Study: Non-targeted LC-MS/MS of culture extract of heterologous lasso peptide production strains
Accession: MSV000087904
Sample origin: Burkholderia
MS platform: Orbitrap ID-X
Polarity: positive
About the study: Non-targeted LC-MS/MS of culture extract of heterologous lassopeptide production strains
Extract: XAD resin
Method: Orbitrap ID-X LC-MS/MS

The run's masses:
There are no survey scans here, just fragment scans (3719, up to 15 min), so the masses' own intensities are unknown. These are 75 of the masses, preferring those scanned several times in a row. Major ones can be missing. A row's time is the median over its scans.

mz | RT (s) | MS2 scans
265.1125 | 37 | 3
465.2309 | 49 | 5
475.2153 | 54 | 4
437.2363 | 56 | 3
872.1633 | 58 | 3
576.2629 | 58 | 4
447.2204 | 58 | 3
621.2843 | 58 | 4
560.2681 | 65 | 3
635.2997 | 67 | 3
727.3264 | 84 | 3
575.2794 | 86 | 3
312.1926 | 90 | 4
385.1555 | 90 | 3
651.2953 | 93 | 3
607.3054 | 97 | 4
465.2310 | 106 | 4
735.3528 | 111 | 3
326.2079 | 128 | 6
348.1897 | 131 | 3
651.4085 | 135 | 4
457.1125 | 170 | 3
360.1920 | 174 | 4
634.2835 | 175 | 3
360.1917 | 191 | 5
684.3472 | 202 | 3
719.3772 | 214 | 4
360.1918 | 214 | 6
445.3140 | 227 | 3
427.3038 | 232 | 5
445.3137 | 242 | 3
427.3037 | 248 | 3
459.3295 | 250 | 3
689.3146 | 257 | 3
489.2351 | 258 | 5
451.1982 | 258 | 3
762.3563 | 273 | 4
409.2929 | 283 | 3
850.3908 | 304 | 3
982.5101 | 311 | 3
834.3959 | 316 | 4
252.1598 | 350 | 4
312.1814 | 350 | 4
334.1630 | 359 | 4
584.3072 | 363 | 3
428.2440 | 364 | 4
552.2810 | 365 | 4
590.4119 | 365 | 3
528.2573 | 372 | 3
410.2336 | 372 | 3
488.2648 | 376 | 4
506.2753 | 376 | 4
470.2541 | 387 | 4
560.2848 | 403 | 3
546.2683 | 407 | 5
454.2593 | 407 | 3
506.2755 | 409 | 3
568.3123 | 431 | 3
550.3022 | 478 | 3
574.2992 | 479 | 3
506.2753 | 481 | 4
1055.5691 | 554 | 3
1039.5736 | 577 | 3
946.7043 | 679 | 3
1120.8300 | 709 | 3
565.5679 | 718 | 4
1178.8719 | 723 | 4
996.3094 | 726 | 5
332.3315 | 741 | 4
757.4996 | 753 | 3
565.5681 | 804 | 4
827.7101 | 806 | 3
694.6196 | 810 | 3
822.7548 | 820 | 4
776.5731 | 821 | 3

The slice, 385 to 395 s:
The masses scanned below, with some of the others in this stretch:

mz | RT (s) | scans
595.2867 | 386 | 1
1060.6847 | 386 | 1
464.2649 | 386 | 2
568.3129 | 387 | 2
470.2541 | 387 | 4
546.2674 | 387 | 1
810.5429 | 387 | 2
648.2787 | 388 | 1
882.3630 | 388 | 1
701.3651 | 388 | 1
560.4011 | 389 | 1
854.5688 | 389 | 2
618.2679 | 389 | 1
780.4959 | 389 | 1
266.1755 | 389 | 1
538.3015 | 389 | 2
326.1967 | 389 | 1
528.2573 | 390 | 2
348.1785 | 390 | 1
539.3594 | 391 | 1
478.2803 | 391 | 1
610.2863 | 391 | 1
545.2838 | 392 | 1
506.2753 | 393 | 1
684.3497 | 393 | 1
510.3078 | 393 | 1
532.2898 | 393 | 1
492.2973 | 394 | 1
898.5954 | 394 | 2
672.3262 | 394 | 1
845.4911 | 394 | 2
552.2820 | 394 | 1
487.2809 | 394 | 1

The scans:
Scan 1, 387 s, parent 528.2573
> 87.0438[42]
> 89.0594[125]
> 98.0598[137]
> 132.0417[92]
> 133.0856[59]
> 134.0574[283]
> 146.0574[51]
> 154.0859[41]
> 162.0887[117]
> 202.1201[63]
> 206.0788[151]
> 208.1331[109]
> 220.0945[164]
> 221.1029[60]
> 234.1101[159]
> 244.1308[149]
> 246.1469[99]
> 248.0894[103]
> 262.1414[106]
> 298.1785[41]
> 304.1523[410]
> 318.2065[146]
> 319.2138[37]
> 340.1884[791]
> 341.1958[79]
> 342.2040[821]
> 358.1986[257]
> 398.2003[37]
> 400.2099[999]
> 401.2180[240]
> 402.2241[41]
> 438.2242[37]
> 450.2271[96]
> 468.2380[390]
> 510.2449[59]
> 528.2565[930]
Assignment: Ion C27H39NNaO8+, likely [M+Na]+ of C27H39NO8; structure open. (p = 1.00).
Peaks: m/z 528.2565 C27H39NNaO8+ (precursor); m/z 510.2449 C27H37NNaO7+ (H2O lost); m/z 401.2180 C20H33O8+ (C7H6NNa lost); m/z 400.2099 C21H31NNaO5+ (C6H8O3 lost); m/z 358.1986 C19H29NNaO4+ (C8H10O4 lost); m/z 342.2040 C19H29NNaO3+ (C8H10O5 lost); m/z 341.1958 C18H29O6+ (C9H10NNaO2 lost); m/z 340.1884 C19H27NNaO3+ (C8H12O5 lost); m/z 318.2065 C19H28NO3+; m/z 304.1523 C15H23NNaO4+; m/z 298.1785 C17H25NNaO2+; m/z 262.1414 C13H21NNaO3+; m/z 248.0894 C11H15NNaO4+; m/z 246.1469 C13H21NNaO2+; m/z 244.1308 C13H19NNaO2+; m/z 234.1101 C11H17NNaO3+; m/z 221.1029 C9H17O6+; m/z 220.0945 C10H15NNaO3+; m/z 208.1331 C12H18NO2+; m/z 206.0788 C9H13NNaO3+; m/z 202.1201 C11H17NNaO+; m/z 162.0887 C8H13NNaO+; m/z 154.0859 C8H12NO2+; m/z 146.0574 C7H9NNaO+; m/z 134.0574 C6H9NNaO+; m/z 132.0417 C6H7NNaO+; m/z 98.0598 C5H8NO+; m/z 87.0438 C4H7O2+

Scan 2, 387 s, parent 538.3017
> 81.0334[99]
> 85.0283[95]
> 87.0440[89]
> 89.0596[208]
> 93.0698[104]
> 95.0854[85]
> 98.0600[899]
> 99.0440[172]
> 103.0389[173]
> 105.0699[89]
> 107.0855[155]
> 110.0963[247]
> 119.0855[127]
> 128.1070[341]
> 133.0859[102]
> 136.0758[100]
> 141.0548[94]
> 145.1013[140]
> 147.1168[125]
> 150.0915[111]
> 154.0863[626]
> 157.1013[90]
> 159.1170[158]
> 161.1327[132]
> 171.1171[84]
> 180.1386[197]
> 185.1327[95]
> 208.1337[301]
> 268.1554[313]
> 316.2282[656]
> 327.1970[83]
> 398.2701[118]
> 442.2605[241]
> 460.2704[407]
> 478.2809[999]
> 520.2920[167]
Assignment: The ion is C28H44NO9+. (p = 1.00).
Peaks: m/z 520.2920 C28H42NO8+ (H2O lost); m/z 478.2809 C26H40NO7+ (C2H4O2 lost); m/z 460.2704 C26H38NO6+ (C2H6O3 lost); m/z 442.2605 C26H36NO5+; m/z 398.2701 C25H36NO3+ (C3H8O6 lost); m/z 327.1970 C21H27O3+; m/z 316.2282 C20H30NO2+; m/z 268.1554 C14H22NO4+; m/z 208.1337 C12H18NO2+; m/z 185.1327 C14H17+; m/z 180.1386 C11H18NO+; m/z 171.1171 C13H15+; m/z 161.1327 C12H17+; m/z 159.1170 C12H15+; m/z 157.1013 C12H13+; m/z 154.0863 C8H12NO2+; m/z 150.0915 C9H12NO+; m/z 147.1168 C11H15+; m/z 145.1013 C11H13+; m/z 141.0548 C7H9O3+; m/z 136.0758 C8H10NO+; m/z 128.1070 C7H14NO+; m/z 119.0855 C9H11+; m/z 110.0963 C7H12N+; m/z 107.0855 C8H11+; m/z 105.0699 C8H9+; m/z 103.0389 C4H7O3+; m/z 99.0440 C5H7O2+; m/z 98.0600 C5H8NO+; m/z 95.0854 C7H11+; m/z 93.0698 C7H9+; m/z 89.0596 C4H9O2+; m/z 87.0440 C4H7O2+; m/z 85.0283 C4H5O2+; m/z 81.0334 C5H5O+

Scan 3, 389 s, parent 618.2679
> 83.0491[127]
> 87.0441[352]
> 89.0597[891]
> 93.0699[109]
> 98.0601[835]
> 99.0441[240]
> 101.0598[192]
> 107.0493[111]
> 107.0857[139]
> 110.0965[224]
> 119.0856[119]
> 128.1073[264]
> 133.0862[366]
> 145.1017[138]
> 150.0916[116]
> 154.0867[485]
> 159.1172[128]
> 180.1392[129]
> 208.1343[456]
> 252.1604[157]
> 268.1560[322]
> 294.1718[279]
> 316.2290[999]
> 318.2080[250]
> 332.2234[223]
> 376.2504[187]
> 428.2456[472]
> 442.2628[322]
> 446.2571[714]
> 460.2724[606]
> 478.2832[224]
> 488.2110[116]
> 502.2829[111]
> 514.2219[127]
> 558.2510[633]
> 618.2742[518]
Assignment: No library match. No formula scored well. Fragments with one fitting formula: 159.1172 C12H15+, 154.0867 C8H12NO2+, 150.0916 C9H12NO+, 145.1017 C11H13+, 128.1073 C7H14NO+, 119.0856 C9H11+, 110.0965 C7H12N+, 107.0857 C8H11+, 107.0493 C7H7O+, 101.0598 C5H9O2+, 99.0441 C5H7O2+, 98.0601 C5H8NO+, 93.0699 C7H9+, 89.0597 C4H9O2+, 87.0441 C4H7O2+, 83.0491 C5H7O+. Commonly read as 89.0597 (polyethylene glycol unit), though other structures fit.

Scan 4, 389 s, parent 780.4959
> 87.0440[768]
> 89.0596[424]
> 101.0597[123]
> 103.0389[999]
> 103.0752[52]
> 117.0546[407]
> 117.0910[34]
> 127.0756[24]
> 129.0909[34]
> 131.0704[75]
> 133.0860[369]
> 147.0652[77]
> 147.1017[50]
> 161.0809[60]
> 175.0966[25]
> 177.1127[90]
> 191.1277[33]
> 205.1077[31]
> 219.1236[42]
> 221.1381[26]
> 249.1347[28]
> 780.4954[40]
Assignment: Ion C35H74NO17+, likely [M+NH4]+ of C35H70O17; structure open. (p = 0.96).
Structure candidates for C35H70O17 [M+NH4]+, most likely first: COCCOCCOCCOCCOCCOCCOCCOCCOCCOCCOCCOCCOCCOCCOCC(=O)OC(C)(C)C: 34%; CC(C)(C)OC(=O)CCOCCOCCOCCOCCOCCOCCOCCOCCOCCOCCOCCOCCOCCOCCO: 4%; none of these: 62%
Peaks: m/z 780.4954 C35H74NO17+ (precursor); m/z 219.1236 C10H19O5+; m/z 177.1127 C8H17O4+; m/z 161.0809 C7H13O4+; m/z 147.1017 C7H15O3+; m/z 147.0652 C6H11O4+; m/z 131.0704 C6H11O3+; m/z 117.0546 C5H9O3+; m/z 103.0752 C5H11O2+; m/z 103.0389 C4H7O3+; m/z 101.0597 C5H9O2+; m/z 89.0596 C4H9O2+; m/z 87.0440 C4H7O2+

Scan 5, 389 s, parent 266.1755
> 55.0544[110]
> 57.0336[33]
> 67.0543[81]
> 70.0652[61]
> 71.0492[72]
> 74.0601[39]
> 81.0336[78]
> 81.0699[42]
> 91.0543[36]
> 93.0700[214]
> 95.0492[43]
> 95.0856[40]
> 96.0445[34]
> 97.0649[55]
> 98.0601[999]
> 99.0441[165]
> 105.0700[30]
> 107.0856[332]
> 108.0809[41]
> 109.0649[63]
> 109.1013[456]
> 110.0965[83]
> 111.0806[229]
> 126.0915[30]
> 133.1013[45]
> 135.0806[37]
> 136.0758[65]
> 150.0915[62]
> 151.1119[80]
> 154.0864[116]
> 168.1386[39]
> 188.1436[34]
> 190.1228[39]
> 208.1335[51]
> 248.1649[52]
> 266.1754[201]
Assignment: The ion is C15H24NO3+. (p = 1.00).
Peaks: m/z 266.1754 C15H24NO3+ (precursor); m/z 248.1649 C15H22NO2+ (H2O lost); m/z 208.1335 C12H18NO2+ (C3H6O lost); m/z 154.0864 C8H12NO2+ (C7H12O lost); m/z 151.1119 C10H15O+ (C5H9NO2 lost); m/z 150.0915 C9H12NO+ (C6H12O2 lost); m/z 136.0758 C8H10NO+ (C7H14O2 lost); m/z 111.0806 C7H11O+ (C8H13NO2 lost); m/z 110.0965 C7H12N+ (C8H12O3 lost); m/z 109.1013 C8H13+ (C7H11NO3 lost); m/z 109.0649 C7H9O+ (C8H15NO2 lost); m/z 108.0809 C7H10N+ (C8H14O3 lost); m/z 107.0856 C8H11+ (C7H13NO3 lost); m/z 99.0441 C5H7O2+ (C10H17NO lost); m/z 98.0601 C5H8NO+ (C10H16O2 lost); m/z 97.0649 C6H9O+ (C9H15NO2 lost); m/z 95.0856 C7H11+ (C8H13NO3 lost); m/z 95.0492 C6H7O+ (C9H17NO2 lost); m/z 93.0700 C7H9+ (C8H15NO3 lost); m/z 81.0699 C6H9+ (C9H15NO3 lost); m/z 81.0336 C5H5O+ (C10H19NO2 lost); m/z 71.0492 C4H7O+ (C11H17NO2 lost); m/z 70.0652 C4H8N+ (C11H16O3 lost); m/z 67.0543 C5H7+ (C10H17NO3 lost); m/z 55.0544 C4H7+

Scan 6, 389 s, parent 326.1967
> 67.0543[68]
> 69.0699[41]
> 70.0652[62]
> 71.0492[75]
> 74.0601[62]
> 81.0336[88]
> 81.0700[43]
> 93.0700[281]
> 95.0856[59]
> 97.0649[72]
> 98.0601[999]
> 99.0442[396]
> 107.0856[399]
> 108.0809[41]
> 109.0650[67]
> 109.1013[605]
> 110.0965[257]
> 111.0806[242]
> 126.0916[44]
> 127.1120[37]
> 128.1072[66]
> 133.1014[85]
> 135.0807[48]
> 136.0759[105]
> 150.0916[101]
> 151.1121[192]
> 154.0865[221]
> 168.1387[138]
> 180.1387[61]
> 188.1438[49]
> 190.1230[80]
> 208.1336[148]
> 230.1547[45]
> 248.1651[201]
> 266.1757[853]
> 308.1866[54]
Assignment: The ion is C17H28NO5+. (p = 0.99).
Peaks: m/z 308.1866 C17H26NO4+ (H2O lost); m/z 266.1757 C15H24NO3+ (C2H4O2 lost); m/z 248.1651 C15H22NO2+ (C2H6O3 lost); m/z 230.1547 C15H20NO+; m/z 208.1336 C12H18NO2+ (C5H10O3 lost); m/z 190.1230 C12H16NO+ (C5H12O4 lost); m/z 188.1438 C13H18N+ (C4H10O5 lost); m/z 180.1387 C11H18NO+ (C6H10O4 lost); m/z 168.1387 C10H18NO+ (C7H10O4 lost); m/z 154.0865 C8H12NO2+ (C9H16O3 lost); m/z 151.1121 C10H15O+ (C7H13NO4 lost); m/z 150.0916 C9H12NO+ (C8H16O4 lost); m/z 136.0759 C8H10NO+ (C9H18O4 lost); m/z 135.0807 C9H11O+ (C8H17NO4 lost); m/z 128.1072 C7H14NO+ (C10H14O4 lost); m/z 126.0916 C7H12NO+; m/z 111.0806 C7H11O+; m/z 110.0965 C7H12N+; m/z 109.1013 C8H13+; m/z 109.0650 C7H9O+; m/z 108.0809 C7H10N+; m/z 107.0856 C8H11+; m/z 99.0442 C5H7O2+; m/z 98.0601 C5H8NO+; m/z 97.0649 C6H9O+; m/z 95.0856 C7H11+; m/z 93.0700 C7H9+; m/z 81.0700 C6H9+; m/z 81.0336 C5H5O+; m/z 74.0601 C3H8NO+; m/z 71.0492 C4H7O+; m/z 70.0652 C4H8N+; m/z 69.0699 C5H9+; m/z 67.0543 C5H7+

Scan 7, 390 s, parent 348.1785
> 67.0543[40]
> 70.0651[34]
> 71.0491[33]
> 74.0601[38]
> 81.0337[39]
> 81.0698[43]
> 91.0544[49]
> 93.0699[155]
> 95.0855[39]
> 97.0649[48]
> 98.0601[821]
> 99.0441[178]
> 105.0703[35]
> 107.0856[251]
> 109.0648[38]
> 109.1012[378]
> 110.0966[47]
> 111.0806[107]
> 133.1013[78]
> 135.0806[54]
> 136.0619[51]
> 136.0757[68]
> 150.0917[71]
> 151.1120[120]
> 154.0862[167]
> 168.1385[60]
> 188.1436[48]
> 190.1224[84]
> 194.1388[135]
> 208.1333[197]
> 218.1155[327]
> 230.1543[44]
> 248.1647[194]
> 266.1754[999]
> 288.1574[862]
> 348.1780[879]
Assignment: Tentative composition C17H27NNaO5+. (p = 0.57).
Peaks: m/z 348.1780 C17H27NNaO5+ (precursor); m/z 288.1574 C15H23NNaO3+ (C2H4O2 lost); m/z 266.1754 C15H24NO3+ (C2H3NaO2 lost); m/z 248.1647 C15H22NO2+ (C2H5NaO3 lost); m/z 230.1543 C15H20NO+; m/z 218.1155 C11H17NNaO2+ (C6H10O3 lost); m/z 208.1333 C12H18NO2+ (C5H9NaO3 lost); m/z 194.1388 C8H20NO4+ (C9H7NaO lost); m/z 190.1224 C12H16NO+ (C5H11NaO4 lost); m/z 188.1436 C13H18N+ (C4H9NaO5 lost); m/z 168.1385 C10H18NO+ (C7H9NaO4 lost); m/z 154.0862 C8H12NO2+ (C9H15NaO3 lost); m/z 151.1120 C10H15O+ (C7H12NNaO4 lost); m/z 150.0917 C9H12NO+ (C8H15NaO4 lost); m/z 136.0757 C8H10NO+; m/z 135.0806 C9H11O+; m/z 111.0806 C7H11O+; m/z 110.0966 C7H12N+; m/z 109.1012 C8H13+; m/z 107.0856 C8H11+; m/z 99.0441 C5H7O2+; m/z 98.0601 C5H8NO+; m/z 97.0649 C6H9O+; m/z 93.0699 C7H9+; m/z 91.0544 C7H7+; m/z 81.0698 C6H9+; m/z 67.0543 C5H7+

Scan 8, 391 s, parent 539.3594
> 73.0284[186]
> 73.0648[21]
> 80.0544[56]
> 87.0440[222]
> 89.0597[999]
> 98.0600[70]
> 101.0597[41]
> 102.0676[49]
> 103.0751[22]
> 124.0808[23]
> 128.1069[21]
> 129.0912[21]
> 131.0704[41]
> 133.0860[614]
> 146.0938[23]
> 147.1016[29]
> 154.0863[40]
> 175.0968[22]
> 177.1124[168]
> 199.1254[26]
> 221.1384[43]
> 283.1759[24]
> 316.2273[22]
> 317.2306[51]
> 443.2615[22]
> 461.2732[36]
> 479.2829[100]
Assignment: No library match. No formula scored well. Fragments with one fitting formula: 98.0600 C5H8NO+, 89.0597 C4H9O2+, 87.0440 C4H7O2+, 73.0284 C3H5O2+. Commonly read as 89.0597 (polyethylene glycol unit), though other structures fit.

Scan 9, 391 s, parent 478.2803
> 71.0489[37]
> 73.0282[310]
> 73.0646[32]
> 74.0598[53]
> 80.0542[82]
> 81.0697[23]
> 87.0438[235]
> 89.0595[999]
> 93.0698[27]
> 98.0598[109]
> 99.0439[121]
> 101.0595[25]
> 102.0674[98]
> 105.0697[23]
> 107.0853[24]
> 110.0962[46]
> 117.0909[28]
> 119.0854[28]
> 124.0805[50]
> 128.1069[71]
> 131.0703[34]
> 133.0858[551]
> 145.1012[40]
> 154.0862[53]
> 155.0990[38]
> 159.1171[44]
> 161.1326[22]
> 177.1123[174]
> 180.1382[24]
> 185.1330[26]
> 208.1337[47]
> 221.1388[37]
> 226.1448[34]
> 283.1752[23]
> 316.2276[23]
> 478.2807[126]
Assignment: Tentative composition C26H40NO7+. (p = 0.72).
Peaks: m/z 478.2807 C26H40NO7+ (precursor); m/z 208.1337 C12H18NO2+; m/z 159.1171 C12H15+; m/z 154.0862 C8H12NO2+; m/z 145.1012 C11H13+; m/z 128.1069 C7H14NO+; m/z 110.0962 C7H12N+; m/z 99.0439 C5H7O2+; m/z 98.0598 C5H8NO+; m/z 87.0438 C4H7O2+; m/z 74.0598 C3H8NO+; m/z 73.0282 C3H5O2+

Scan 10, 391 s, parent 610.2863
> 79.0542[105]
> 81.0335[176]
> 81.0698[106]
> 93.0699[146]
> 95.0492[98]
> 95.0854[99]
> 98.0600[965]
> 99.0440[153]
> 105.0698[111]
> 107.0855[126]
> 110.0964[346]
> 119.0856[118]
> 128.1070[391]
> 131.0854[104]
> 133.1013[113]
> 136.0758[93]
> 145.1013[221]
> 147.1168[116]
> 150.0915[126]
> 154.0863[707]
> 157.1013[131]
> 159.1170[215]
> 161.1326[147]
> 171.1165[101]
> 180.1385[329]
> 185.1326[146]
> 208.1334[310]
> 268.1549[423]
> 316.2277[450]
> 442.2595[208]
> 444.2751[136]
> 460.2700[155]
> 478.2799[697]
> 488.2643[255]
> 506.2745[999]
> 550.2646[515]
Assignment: The ion is C30H44NO12+. (p = 0.97).
Peaks: m/z 550.2646 C28H40NO10+ (C2H4O2 lost); m/z 506.2745 C27H40NO8+ (C3H4O4 lost); m/z 488.2643 C27H38NO7+ (C3H6O5 lost); m/z 478.2799 C26H40NO7+ (C4H4O5 lost); m/z 460.2700 C26H38NO6+ (C4H6O6 lost); m/z 444.2751 C26H38NO5+ (C4H6O7 lost); m/z 442.2595 C26H36NO5+ (C4H8O7 lost); m/z 316.2277 C20H30NO2+; m/z 268.1549 C14H22NO4+; m/z 208.1334 C12H18NO2+; m/z 185.1326 C14H17+; m/z 180.1385 C11H18NO+; m/z 171.1165 C13H15+; m/z 161.1326 C12H17+; m/z 159.1170 C12H15+; m/z 157.1013 C12H13+; m/z 154.0863 C8H12NO2+; m/z 150.0915 C9H12NO+; m/z 147.1168 C11H15+; m/z 145.1013 C11H13+; m/z 136.0758 C8H10NO+; m/z 131.0854 C10H11+; m/z 128.1070 C7H14NO+; m/z 119.0856 C9H11+; m/z 110.0964 C7H12N+; m/z 107.0855 C8H11+; m/z 105.0698 C8H9+; m/z 99.0440 C5H7O2+; m/z 98.0600 C5H8NO+; m/z 95.0854 C7H11+; m/z 95.0492 C6H7O+; m/z 93.0699 C7H9+; m/z 81.0698 C6H9+; m/z 81.0335 C5H5O+; m/z 79.0542 C6H7+

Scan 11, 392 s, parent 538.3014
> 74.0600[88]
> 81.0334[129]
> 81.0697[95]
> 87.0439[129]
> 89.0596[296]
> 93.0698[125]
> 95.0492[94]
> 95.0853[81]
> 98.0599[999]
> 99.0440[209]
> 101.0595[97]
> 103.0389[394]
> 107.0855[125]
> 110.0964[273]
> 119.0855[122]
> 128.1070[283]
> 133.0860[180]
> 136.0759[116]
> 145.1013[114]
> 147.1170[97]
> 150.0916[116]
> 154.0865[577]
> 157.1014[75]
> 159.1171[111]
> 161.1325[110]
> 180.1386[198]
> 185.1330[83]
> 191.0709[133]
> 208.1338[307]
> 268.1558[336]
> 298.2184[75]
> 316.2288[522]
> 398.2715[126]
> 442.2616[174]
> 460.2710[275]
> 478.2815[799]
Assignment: Ion C28H44NO9+, likely [M+H]+ of C28H43NO9; structure open. (p = 0.93).
Structure candidates for C28H43NO9 [M+H]+, most likely first: CC(=O)OC(C)C=CC(=O)NC1CC(C)C(CC=C(C)C=CC2CC(O)(CO)CC(CC(=O)O)O2)OC1C (in silico): 6%; CCC(=O)OC(C)C=CC(=O)NC1CC(C)C(CC=C(C)C=CC2OC(C)(O)C(O)C3(CO3)C2O)OC1C: 6%; CC(=O)OC(C)C=CC(=O)NC1CC(C)C(CC=C(C)C=CC2OC(CC(=O)O)CC(CO)C2O)OC1C: 4%; none of these: 84%
Peaks: m/z 478.2815 C26H40NO7+ (C2H4O2 lost); m/z 460.2710 C26H38NO6+ (C2H6O3 lost); m/z 208.1338 C12H18NO2+; m/z 191.0709 C11H11O3+; m/z 185.1330 C14H17+; m/z 180.1386 C11H18NO+; m/z 161.1325 C12H17+; m/z 159.1171 C12H15+; m/z 157.1014 C12H13+; m/z 154.0865 C8H12NO2+; m/z 150.0916 C9H12NO+; m/z 147.1170 C11H15+; m/z 145.1013 C11H13+; m/z 136.0759 C8H10NO+; m/z 128.1070 C7H14NO+; m/z 119.0855 C9H11+; m/z 110.0964 C7H12N+; m/z 107.0855 C8H11+; m/z 103.0389 C4H7O3+; m/z 101.0595 C5H9O2+; m/z 99.0440 C5H7O2+; m/z 98.0599 C5H8NO+; m/z 95.0853 C7H11+; m/z 95.0492 C6H7O+; m/z 93.0698 C7H9+; m/z 89.0596 C4H9O2+; m/z 87.0439 C4H7O2+; m/z 81.0697 C6H9+; m/z 81.0334 C5H5O+; m/z 74.0600 C3H8NO+

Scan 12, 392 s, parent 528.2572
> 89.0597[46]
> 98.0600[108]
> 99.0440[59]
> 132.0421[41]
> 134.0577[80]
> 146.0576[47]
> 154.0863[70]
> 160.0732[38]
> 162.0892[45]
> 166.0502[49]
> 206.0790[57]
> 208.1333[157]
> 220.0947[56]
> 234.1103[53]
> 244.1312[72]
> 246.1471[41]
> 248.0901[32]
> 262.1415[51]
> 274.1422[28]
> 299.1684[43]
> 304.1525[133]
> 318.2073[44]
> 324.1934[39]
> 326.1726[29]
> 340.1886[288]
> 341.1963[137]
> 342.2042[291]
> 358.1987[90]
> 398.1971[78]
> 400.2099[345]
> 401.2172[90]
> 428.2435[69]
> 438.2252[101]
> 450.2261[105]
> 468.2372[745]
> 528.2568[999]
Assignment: Ion C27H39NNaO8+, likely [M+Na]+ of C27H39NO8; structure open. (p = 0.99).
Peaks: m/z 528.2568 C27H39NNaO8+ (precursor); m/z 438.2252 C24H33NNaO5+ (C3H6O3 lost); m/z 428.2435 C25H34NO5+ (C2H5NaO3 lost); m/z 401.2172 C20H33O8+ (C7H6NNa lost); m/z 400.2099 C21H31NNaO5+ (C6H8O3 lost); m/z 398.1971 C23H28NO5+; m/z 358.1987 C19H29NNaO4+ (C8H10O4 lost); m/z 342.2042 C19H29NNaO3+ (C8H10O5 lost); m/z 341.1963 C18H29O6+ (C9H10NNaO2 lost); m/z 340.1886 C19H27NNaO3+ (C8H12O5 lost); m/z 324.1934 C19H27NNaO2+; m/z 318.2073 C19H28NO3+; m/z 304.1525 C15H23NNaO4+; m/z 262.1415 C13H21NNaO3+; m/z 248.0901 C11H15NNaO4+; m/z 246.1471 C13H21NNaO2+; m/z 244.1312 C13H19NNaO2+; m/z 234.1103 C11H17NNaO3+; m/z 220.0947 C10H15NNaO3+; m/z 208.1333 C12H18NO2+; m/z 206.0790 C9H13NNaO3+; m/z 166.0502 C8H8NO3+; m/z 162.0892 C8H13NNaO+; m/z 160.0732 C8H11NNaO+; m/z 154.0863 C8H12NO2+; m/z 146.0576 C7H9NNaO+; m/z 134.0577 C6H9NNaO+; m/z 132.0421 C6H7NNaO+; m/z 99.0440 C5H7O2+; m/z 98.0600 C5H8NO+

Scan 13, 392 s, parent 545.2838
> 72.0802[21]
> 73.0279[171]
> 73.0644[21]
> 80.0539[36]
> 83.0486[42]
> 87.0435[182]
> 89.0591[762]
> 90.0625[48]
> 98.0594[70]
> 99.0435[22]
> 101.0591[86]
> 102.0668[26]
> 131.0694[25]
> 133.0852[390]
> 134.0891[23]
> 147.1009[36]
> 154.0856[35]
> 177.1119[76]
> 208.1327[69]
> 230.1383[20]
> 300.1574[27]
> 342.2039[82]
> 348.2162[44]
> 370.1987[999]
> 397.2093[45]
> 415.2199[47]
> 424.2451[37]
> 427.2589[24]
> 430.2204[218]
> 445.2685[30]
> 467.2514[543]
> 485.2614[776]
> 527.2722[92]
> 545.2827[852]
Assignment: The ion is C27H42N2NaO8+. This ion alone may not settle the call. (p = 0.93).
Peaks: m/z 545.2827 C27H42N2NaO8+ (precursor); m/z 527.2722 C27H40N2NaO7+ (H2O lost); m/z 485.2614 C25H38N2NaO6+ (C2H4O2 lost); m/z 467.2514 C25H36N2NaO5+ (C2H6O3 lost); m/z 430.2204 C22H33NNaO6+ (C5H9NO2 lost); m/z 415.2199 C21H32N2NaO5+ (C6H10O3 lost); m/z 397.2093 C21H30N2NaO4+ (C6H12O4 lost); m/z 370.1987 C20H29NNaO4+ (C7H13NO4 lost); m/z 342.2039 C19H29NNaO3+; m/z 208.1327 C12H18NO2+; m/z 101.0591 C5H9O2+; m/z 98.0594 C5H8NO+; m/z 87.0435 C4H7O2+; m/z 83.0486 C5H7O+; m/z 73.0279 C3H5O2+

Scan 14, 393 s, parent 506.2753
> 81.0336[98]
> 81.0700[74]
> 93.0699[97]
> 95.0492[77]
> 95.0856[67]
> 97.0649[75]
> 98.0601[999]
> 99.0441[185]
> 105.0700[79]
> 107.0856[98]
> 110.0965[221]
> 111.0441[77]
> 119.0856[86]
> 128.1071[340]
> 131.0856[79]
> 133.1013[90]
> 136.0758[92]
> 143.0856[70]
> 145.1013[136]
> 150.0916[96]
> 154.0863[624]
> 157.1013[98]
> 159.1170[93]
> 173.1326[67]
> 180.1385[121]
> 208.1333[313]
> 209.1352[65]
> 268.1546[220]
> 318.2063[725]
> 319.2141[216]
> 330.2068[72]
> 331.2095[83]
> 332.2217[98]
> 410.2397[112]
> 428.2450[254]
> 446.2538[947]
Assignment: Elutes with scan 1, and together they fit one molecule, C27H39NO8, as [M+Na]+ there and [M+H]+ here. So this ion is probably C27H40NO8+.
Peaks: m/z 446.2538 C25H36NO6+ (C2H4O2 lost); m/z 428.2450 C25H34NO5+ (C2H6O3 lost); m/z 332.2217 C20H30NO3+ (C7H10O5 lost); m/z 330.2068 C20H28NO3+ (C7H12O5 lost); m/z 318.2063 C19H28NO3+ (C8H12O5 lost); m/z 268.1546 C14H22NO4+; m/z 208.1333 C12H18NO2+; m/z 180.1385 C11H18NO+; m/z 157.1013 C12H13+; m/z 154.0863 C8H12NO2+; m/z 145.1013 C11H13+; m/z 143.0856 C11H11+; m/z 131.0856 C10H11+; m/z 128.1071 C7H14NO+; m/z 119.0856 C9H11+; m/z 111.0441 C6H7O2+; m/z 110.0965 C7H12N+; m/z 107.0856 C8H11+; m/z 105.0700 C8H9+; m/z 99.0441 C5H7O2+; m/z 98.0601 C5H8NO+; m/z 97.0649 C6H9O+; m/z 95.0492 C6H7O+; m/z 93.0699 C7H9+; m/z 81.0700 C6H9+; m/z 81.0336 C5H5O+

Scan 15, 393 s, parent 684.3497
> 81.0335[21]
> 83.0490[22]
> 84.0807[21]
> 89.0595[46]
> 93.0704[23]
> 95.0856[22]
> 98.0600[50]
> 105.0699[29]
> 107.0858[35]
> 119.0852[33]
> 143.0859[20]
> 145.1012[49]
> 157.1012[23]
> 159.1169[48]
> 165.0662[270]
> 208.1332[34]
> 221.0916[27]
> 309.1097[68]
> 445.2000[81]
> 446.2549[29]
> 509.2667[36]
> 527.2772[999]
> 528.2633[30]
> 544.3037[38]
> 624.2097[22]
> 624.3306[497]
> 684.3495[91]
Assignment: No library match. Candidate ion formulas, none certain: C36H50N3O10+, score 0.10. Fragments with one fitting formula: 98.0600 C5H8NO+.

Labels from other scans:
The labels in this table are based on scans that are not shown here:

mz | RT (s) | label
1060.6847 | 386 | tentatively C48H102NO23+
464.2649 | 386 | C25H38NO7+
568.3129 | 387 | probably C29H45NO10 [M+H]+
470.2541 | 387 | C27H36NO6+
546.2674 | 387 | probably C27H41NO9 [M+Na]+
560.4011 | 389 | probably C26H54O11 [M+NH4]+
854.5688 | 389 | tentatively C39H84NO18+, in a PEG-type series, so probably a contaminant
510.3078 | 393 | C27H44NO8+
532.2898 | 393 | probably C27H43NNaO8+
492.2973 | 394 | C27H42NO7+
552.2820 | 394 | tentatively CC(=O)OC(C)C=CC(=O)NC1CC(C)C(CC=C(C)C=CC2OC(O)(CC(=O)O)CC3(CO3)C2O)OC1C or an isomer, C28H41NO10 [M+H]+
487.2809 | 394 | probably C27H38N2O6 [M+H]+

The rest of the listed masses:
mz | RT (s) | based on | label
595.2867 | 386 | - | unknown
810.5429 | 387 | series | probably an ethoxylated polymer, one of a series 44.026 Da apart in neutral mass
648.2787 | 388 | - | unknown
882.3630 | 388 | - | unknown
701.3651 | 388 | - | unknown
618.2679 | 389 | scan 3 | unknown
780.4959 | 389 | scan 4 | probably C35H70O17 [M+NH4]+
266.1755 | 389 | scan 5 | C15H24NO3+
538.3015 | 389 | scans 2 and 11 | probably C28H43NO9 [M+H]+
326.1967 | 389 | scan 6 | C17H28NO5+
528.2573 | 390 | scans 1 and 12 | probably C27H39NO8 [M+Na]+
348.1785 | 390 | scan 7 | tentatively C17H27NNaO5+
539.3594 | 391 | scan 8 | unknown
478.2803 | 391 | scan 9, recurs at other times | tentatively C26H40NO7+ (perhaps background, or a peak's tail)
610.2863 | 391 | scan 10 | C30H44NO12+
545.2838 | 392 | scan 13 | probably C27H42N2NaO8+
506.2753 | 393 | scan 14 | C27H40NO8+
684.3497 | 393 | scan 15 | unknown
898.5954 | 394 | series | probably an ethoxylated polymer, one of a series 44.026 Da apart in neutral mass
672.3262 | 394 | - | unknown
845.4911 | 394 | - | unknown